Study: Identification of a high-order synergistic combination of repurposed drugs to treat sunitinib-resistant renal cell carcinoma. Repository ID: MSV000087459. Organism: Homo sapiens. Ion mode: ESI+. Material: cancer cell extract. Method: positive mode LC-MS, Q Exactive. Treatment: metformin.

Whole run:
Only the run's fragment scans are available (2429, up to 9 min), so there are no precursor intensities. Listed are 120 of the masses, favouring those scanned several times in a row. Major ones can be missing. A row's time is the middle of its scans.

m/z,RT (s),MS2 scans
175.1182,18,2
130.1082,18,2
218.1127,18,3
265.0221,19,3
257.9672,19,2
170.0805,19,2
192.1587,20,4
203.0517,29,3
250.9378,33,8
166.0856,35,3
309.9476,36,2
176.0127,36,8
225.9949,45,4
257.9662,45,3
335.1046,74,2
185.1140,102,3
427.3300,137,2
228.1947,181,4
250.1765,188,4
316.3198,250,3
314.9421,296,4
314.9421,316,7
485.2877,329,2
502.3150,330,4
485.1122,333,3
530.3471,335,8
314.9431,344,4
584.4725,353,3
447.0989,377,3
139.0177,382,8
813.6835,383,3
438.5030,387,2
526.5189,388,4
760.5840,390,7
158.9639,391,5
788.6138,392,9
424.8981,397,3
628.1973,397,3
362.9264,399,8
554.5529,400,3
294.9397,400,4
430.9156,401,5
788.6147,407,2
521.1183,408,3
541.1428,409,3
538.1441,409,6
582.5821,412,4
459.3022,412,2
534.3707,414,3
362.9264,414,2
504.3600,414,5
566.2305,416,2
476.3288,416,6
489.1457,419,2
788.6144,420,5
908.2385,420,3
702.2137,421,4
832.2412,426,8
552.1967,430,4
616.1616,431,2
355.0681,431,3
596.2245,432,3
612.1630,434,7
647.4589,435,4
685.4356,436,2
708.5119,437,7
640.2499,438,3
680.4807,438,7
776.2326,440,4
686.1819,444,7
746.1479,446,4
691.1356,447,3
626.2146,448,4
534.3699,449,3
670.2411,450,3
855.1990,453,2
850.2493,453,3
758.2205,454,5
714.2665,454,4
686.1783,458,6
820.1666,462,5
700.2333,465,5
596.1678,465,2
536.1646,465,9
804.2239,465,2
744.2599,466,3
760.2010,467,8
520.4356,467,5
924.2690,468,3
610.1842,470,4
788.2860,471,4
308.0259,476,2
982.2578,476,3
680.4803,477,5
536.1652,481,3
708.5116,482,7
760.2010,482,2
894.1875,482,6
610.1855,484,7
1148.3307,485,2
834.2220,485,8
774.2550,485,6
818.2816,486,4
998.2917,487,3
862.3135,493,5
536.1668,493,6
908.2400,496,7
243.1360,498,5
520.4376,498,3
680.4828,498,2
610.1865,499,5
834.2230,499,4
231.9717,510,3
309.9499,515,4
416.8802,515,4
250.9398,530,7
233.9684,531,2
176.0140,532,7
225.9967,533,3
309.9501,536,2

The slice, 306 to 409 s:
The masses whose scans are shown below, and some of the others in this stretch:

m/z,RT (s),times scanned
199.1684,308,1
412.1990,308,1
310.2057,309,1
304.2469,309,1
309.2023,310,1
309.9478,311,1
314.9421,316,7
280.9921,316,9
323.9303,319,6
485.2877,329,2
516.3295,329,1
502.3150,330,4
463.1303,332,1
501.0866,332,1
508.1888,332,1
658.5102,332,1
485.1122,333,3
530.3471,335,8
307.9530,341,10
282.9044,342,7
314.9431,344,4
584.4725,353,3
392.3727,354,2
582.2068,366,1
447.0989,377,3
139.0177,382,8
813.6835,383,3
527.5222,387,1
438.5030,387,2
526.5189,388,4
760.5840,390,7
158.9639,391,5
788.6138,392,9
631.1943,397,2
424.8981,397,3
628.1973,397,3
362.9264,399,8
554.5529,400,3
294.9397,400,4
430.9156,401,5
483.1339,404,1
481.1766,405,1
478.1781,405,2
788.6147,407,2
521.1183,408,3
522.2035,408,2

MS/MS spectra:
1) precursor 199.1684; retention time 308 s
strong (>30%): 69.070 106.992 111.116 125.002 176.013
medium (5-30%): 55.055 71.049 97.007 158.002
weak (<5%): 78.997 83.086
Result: Ion C12H23O2+, likely [M+H]+ of C12H22O2; structure open. Some main peaks are unassigned, so the spectrum may be mixed.

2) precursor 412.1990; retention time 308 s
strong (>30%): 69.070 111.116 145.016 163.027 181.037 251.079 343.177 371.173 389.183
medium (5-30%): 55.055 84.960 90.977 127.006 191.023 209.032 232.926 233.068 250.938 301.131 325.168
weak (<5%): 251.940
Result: Formula candidates: C26H26N3O2+, score 0.09.

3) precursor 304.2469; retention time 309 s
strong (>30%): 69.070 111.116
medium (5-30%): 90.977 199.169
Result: [M+NH4]+ of C16H30O4, probably 2,2,4-Trimethyl-1,3-pentadienol diisobutyrate, CC(C)C(=O)OCC(C)(C)C(OC(=O)C(C)C)C(C)C. Estimated probability 0.87. Class: Carboxylic acids and derivatives.
Peak formulas, by exact mass: m/z 199.169 C12H23O2+; m/z 111.116 C8H15+; m/z 69.070 C5H9+
Ranked candidates for C16H30O4 [M+NH4]+: 2,2,4-Trimethyl-1,3-pentadienol diisobutyrate, CC(C)C(=O)OCC(C)(C)C(OC(=O)C(C)C)C(C)C, p=87%; (3-butanoyloxy-2,2,4-trimethylpentyl) butanoate, CCCC(=O)OCC(C)(C)C(OC(=O)CCC)C(C)C, p=4%; none of these, p=9%

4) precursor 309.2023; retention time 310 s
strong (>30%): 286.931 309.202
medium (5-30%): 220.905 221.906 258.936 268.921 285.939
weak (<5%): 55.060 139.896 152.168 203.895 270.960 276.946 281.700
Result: Elutes with scan 3, and together they fit one molecule, C16H30O4, as [M+NH4]+ there and [M+Na]+ here. So this ion is probably C16H30NaO4+.

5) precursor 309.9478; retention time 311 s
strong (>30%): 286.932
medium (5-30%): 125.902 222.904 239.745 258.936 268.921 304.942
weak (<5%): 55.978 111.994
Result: Reads as inorganic or metal-containing ion. Estimated probability 0.80.

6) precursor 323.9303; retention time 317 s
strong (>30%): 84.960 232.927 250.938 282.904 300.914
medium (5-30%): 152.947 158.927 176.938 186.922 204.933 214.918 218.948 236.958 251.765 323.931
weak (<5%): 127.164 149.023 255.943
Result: Reads as inorganic or metal-containing ion. Estimated probability 0.80.

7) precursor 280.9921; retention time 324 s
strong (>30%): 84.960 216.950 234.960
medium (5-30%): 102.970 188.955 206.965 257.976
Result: Reads as inorganic or metal-containing ion. Estimated probability 0.80.

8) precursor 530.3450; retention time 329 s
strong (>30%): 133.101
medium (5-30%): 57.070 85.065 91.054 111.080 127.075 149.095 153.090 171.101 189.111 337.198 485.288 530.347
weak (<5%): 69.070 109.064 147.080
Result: Ion C31H48NO6+, likely [M+NH4]+ of C31H44O6; structure open. Estimated probability 0.90. Class: Benzene and substituted derivatives.
Peak formulas, by exact mass: m/z 530.347 C31H48NO6+ precursor; m/z 485.288 C29H41O6+ (C2H7N lost); m/z 337.198 C19H29O5+; m/z 189.111 C9H17O4+; m/z 171.101 C9H15O3+; m/z 153.090 C9H13O2+; m/z 149.095 C10H13O+; m/z 147.080 C10H11O+; m/z 133.101 C10H13+; m/z 127.075 C7H11O2+; m/z 111.080 C7H11O+; m/z 109.064 C7H9O+; m/z 91.054 C7H7+; m/z 85.065 C5H9O+; m/z 69.070 C5H9+; m/z 57.070 C4H9+

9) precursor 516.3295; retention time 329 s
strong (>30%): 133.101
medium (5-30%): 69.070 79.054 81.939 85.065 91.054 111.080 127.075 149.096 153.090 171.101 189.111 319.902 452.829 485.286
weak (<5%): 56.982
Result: Precursor loses CH5N to 485.286. Formula candidates: C30H46NO6+, score 0.32.

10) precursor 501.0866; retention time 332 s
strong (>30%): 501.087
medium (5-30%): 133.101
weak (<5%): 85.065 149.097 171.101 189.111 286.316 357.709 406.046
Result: Ion formula probably C23H21F3KN2O3S+. This ion alone may not settle the call. Estimated probability 0.71.
Peak formulas, by exact mass: m/z 501.087 C23H21F3KN2O3S+ precursor; m/z 171.101 C9H15O3+; m/z 85.065 C5H9O+

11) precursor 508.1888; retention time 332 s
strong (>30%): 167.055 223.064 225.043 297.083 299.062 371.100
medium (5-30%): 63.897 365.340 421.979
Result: Reads as siloxane background ion. Estimated probability 0.95.

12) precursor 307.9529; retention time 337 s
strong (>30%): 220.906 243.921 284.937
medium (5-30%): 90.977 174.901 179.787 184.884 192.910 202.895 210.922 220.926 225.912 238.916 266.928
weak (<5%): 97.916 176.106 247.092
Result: Reads as inorganic or metal-containing ion. Estimated probability 0.80.

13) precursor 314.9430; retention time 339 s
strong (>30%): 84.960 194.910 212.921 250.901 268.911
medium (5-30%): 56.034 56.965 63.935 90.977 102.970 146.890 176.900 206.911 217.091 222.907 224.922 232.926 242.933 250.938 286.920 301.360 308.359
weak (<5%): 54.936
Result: Reads as inorganic or metal-containing ion. Estimated probability 0.80.

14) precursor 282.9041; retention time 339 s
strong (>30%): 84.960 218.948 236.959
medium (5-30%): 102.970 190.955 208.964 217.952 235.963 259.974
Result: Reads as inorganic or metal-containing ion. Estimated probability 0.80.

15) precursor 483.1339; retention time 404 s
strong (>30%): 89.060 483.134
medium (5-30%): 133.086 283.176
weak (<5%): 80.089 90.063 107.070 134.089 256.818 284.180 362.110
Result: Formula candidates: C22H24N2NaO9+, score 0.09.

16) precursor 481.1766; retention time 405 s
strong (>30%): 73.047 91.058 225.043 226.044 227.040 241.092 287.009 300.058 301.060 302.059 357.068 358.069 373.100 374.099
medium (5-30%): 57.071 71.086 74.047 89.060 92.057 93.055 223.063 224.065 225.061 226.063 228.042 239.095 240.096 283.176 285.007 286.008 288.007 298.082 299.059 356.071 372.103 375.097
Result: No annotation.

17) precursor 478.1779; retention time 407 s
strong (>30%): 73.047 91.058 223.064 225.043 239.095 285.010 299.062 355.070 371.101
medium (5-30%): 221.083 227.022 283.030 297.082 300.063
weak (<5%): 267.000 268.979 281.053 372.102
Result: Reads as siloxane background ion. Estimated probability 0.95.

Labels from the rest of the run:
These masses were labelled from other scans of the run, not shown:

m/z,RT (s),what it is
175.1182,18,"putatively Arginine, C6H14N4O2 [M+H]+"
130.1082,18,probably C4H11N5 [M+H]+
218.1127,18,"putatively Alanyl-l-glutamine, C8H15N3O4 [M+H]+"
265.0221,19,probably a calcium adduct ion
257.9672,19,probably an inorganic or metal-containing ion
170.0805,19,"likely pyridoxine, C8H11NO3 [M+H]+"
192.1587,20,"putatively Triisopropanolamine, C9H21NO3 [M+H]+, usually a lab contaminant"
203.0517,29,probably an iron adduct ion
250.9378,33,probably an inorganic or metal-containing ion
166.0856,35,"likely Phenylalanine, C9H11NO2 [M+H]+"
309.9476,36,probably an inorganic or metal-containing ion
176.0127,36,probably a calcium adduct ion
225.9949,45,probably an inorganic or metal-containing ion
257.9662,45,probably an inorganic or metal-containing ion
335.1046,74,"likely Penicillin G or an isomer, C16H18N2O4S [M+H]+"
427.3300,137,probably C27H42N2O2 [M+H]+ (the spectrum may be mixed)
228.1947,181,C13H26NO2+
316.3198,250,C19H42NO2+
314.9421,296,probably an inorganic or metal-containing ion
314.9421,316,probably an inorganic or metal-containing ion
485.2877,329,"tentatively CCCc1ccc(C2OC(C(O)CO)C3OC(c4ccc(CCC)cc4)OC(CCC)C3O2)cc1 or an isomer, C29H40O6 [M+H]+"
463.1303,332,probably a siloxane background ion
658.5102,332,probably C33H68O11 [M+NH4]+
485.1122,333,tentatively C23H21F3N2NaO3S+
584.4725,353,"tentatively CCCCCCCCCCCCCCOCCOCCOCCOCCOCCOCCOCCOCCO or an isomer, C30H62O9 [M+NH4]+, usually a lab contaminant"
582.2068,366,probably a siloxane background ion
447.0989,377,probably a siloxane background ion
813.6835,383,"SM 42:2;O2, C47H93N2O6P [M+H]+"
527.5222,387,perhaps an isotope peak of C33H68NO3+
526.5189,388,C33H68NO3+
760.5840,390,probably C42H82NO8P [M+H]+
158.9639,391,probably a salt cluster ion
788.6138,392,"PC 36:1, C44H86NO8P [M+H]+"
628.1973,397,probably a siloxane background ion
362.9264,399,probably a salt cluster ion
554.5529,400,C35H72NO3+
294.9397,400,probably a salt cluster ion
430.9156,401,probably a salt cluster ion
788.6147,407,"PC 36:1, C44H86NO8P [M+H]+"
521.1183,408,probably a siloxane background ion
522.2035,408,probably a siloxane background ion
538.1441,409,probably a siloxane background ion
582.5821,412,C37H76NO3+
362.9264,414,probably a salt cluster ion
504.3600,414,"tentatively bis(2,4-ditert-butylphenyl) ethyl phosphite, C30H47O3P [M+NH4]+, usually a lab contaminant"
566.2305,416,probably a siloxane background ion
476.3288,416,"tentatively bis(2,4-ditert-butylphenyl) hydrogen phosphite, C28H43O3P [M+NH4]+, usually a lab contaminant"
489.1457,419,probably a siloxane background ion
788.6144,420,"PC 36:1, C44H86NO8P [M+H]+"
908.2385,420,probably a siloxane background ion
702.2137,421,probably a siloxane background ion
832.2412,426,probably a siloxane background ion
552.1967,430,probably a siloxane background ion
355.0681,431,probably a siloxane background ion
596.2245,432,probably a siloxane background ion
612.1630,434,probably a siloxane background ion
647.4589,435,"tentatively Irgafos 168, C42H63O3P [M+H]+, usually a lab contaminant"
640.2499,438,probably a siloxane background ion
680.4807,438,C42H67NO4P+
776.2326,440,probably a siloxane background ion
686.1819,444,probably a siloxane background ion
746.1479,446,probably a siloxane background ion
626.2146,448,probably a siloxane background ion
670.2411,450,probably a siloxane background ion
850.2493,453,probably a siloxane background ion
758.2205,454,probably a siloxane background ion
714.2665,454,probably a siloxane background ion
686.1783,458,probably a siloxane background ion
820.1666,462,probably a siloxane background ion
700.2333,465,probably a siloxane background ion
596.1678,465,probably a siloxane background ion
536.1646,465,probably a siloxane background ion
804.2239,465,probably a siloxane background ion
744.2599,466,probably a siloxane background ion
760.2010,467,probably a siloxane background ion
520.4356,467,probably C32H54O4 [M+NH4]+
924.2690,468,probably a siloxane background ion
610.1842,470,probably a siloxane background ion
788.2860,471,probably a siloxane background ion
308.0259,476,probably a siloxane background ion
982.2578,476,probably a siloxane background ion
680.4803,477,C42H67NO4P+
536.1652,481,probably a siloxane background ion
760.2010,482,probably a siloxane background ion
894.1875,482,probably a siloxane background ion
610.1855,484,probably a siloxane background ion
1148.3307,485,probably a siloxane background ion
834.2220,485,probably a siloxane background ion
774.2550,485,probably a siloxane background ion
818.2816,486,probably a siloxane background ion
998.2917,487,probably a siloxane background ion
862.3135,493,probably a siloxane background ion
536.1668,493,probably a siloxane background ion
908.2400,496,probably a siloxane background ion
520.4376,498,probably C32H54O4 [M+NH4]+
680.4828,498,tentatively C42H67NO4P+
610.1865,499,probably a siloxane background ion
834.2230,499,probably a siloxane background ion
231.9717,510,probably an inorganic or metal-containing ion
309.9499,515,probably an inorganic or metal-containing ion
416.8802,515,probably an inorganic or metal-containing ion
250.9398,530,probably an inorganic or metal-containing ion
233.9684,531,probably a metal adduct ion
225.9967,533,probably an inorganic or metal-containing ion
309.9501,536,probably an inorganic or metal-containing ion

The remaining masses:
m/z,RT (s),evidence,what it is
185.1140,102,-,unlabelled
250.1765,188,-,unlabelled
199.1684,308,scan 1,probably C12H22O2 [M+H]+ (the spectrum may be mixed)
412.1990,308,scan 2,unlabelled
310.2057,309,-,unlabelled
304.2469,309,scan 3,"likely 2,2,4-Trimethyl-1,3-pentadienol diisobutyrate, C16H30O4 [M+NH4]+, usually a lab contaminant"
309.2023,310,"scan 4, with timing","probably [M+Na]+ of the molecule that gives 304.2469 (C16H30O4), usually a lab contaminant"
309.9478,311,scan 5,probably an inorganic or metal-containing ion
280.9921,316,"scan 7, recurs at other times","probably an inorganic or metal-containing ion (perhaps background, or a peak's tail)"
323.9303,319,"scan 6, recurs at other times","probably an inorganic or metal-containing ion (perhaps background, or a peak's tail)"
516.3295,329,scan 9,unlabelled
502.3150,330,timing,probably [M+NH4]+ of the molecule that gives 485.2877 (C29H40O6)
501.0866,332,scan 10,tentatively C23H21F3KN2O3S+
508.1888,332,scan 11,probably a siloxane background ion
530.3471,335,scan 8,probably C31H44O6 [M+NH4]+
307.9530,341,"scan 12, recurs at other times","probably an inorganic or metal-containing ion (perhaps background, or a peak's tail)"
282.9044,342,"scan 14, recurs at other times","probably an inorganic or metal-containing ion (perhaps background, or a peak's tail)"
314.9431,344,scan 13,probably an inorganic or metal-containing ion
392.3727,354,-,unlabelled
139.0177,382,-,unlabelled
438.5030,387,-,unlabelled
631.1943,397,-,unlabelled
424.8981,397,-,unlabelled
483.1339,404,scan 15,unlabelled
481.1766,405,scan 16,unlabelled
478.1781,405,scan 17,probably a siloxane background ion
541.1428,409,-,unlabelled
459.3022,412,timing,"probably [M+H]+ of the molecule that gives 476.3288 (C28H43O3P), usually a lab contaminant"
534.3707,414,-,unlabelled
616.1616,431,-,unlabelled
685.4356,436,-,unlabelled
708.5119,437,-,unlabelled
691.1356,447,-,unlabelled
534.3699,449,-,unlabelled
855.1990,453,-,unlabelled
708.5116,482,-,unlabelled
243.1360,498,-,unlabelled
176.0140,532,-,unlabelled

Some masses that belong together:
- At 309 s, 2 masses probably come from one molecule, likely 2,2,4-Trimethyl-1,3-pentadienol diisobutyrate (C16H30O4), usually a lab contaminant: 304.2469 [M+NH4]+ and 309.2023 [M+Na]+.
- At 329 s, 2 masses probably come from one molecule, tentatively CCCc1ccc(C2OC(C(O)CO)C3OC(c4ccc(CCC)cc4)OC(CCC)C3O2)cc1 or an isomer (C29H40O6): 485.2877 [M+H]+ and 502.3150 [M+NH4]+.
- At 416 s, 2 masses probably come from one molecule, tentatively bis(2,4-ditert-butylphenyl) hydrogen phosphite (C28H43O3P), usually a lab contaminant: 476.3288 [M+NH4]+ and 459.3022 [M+H]+.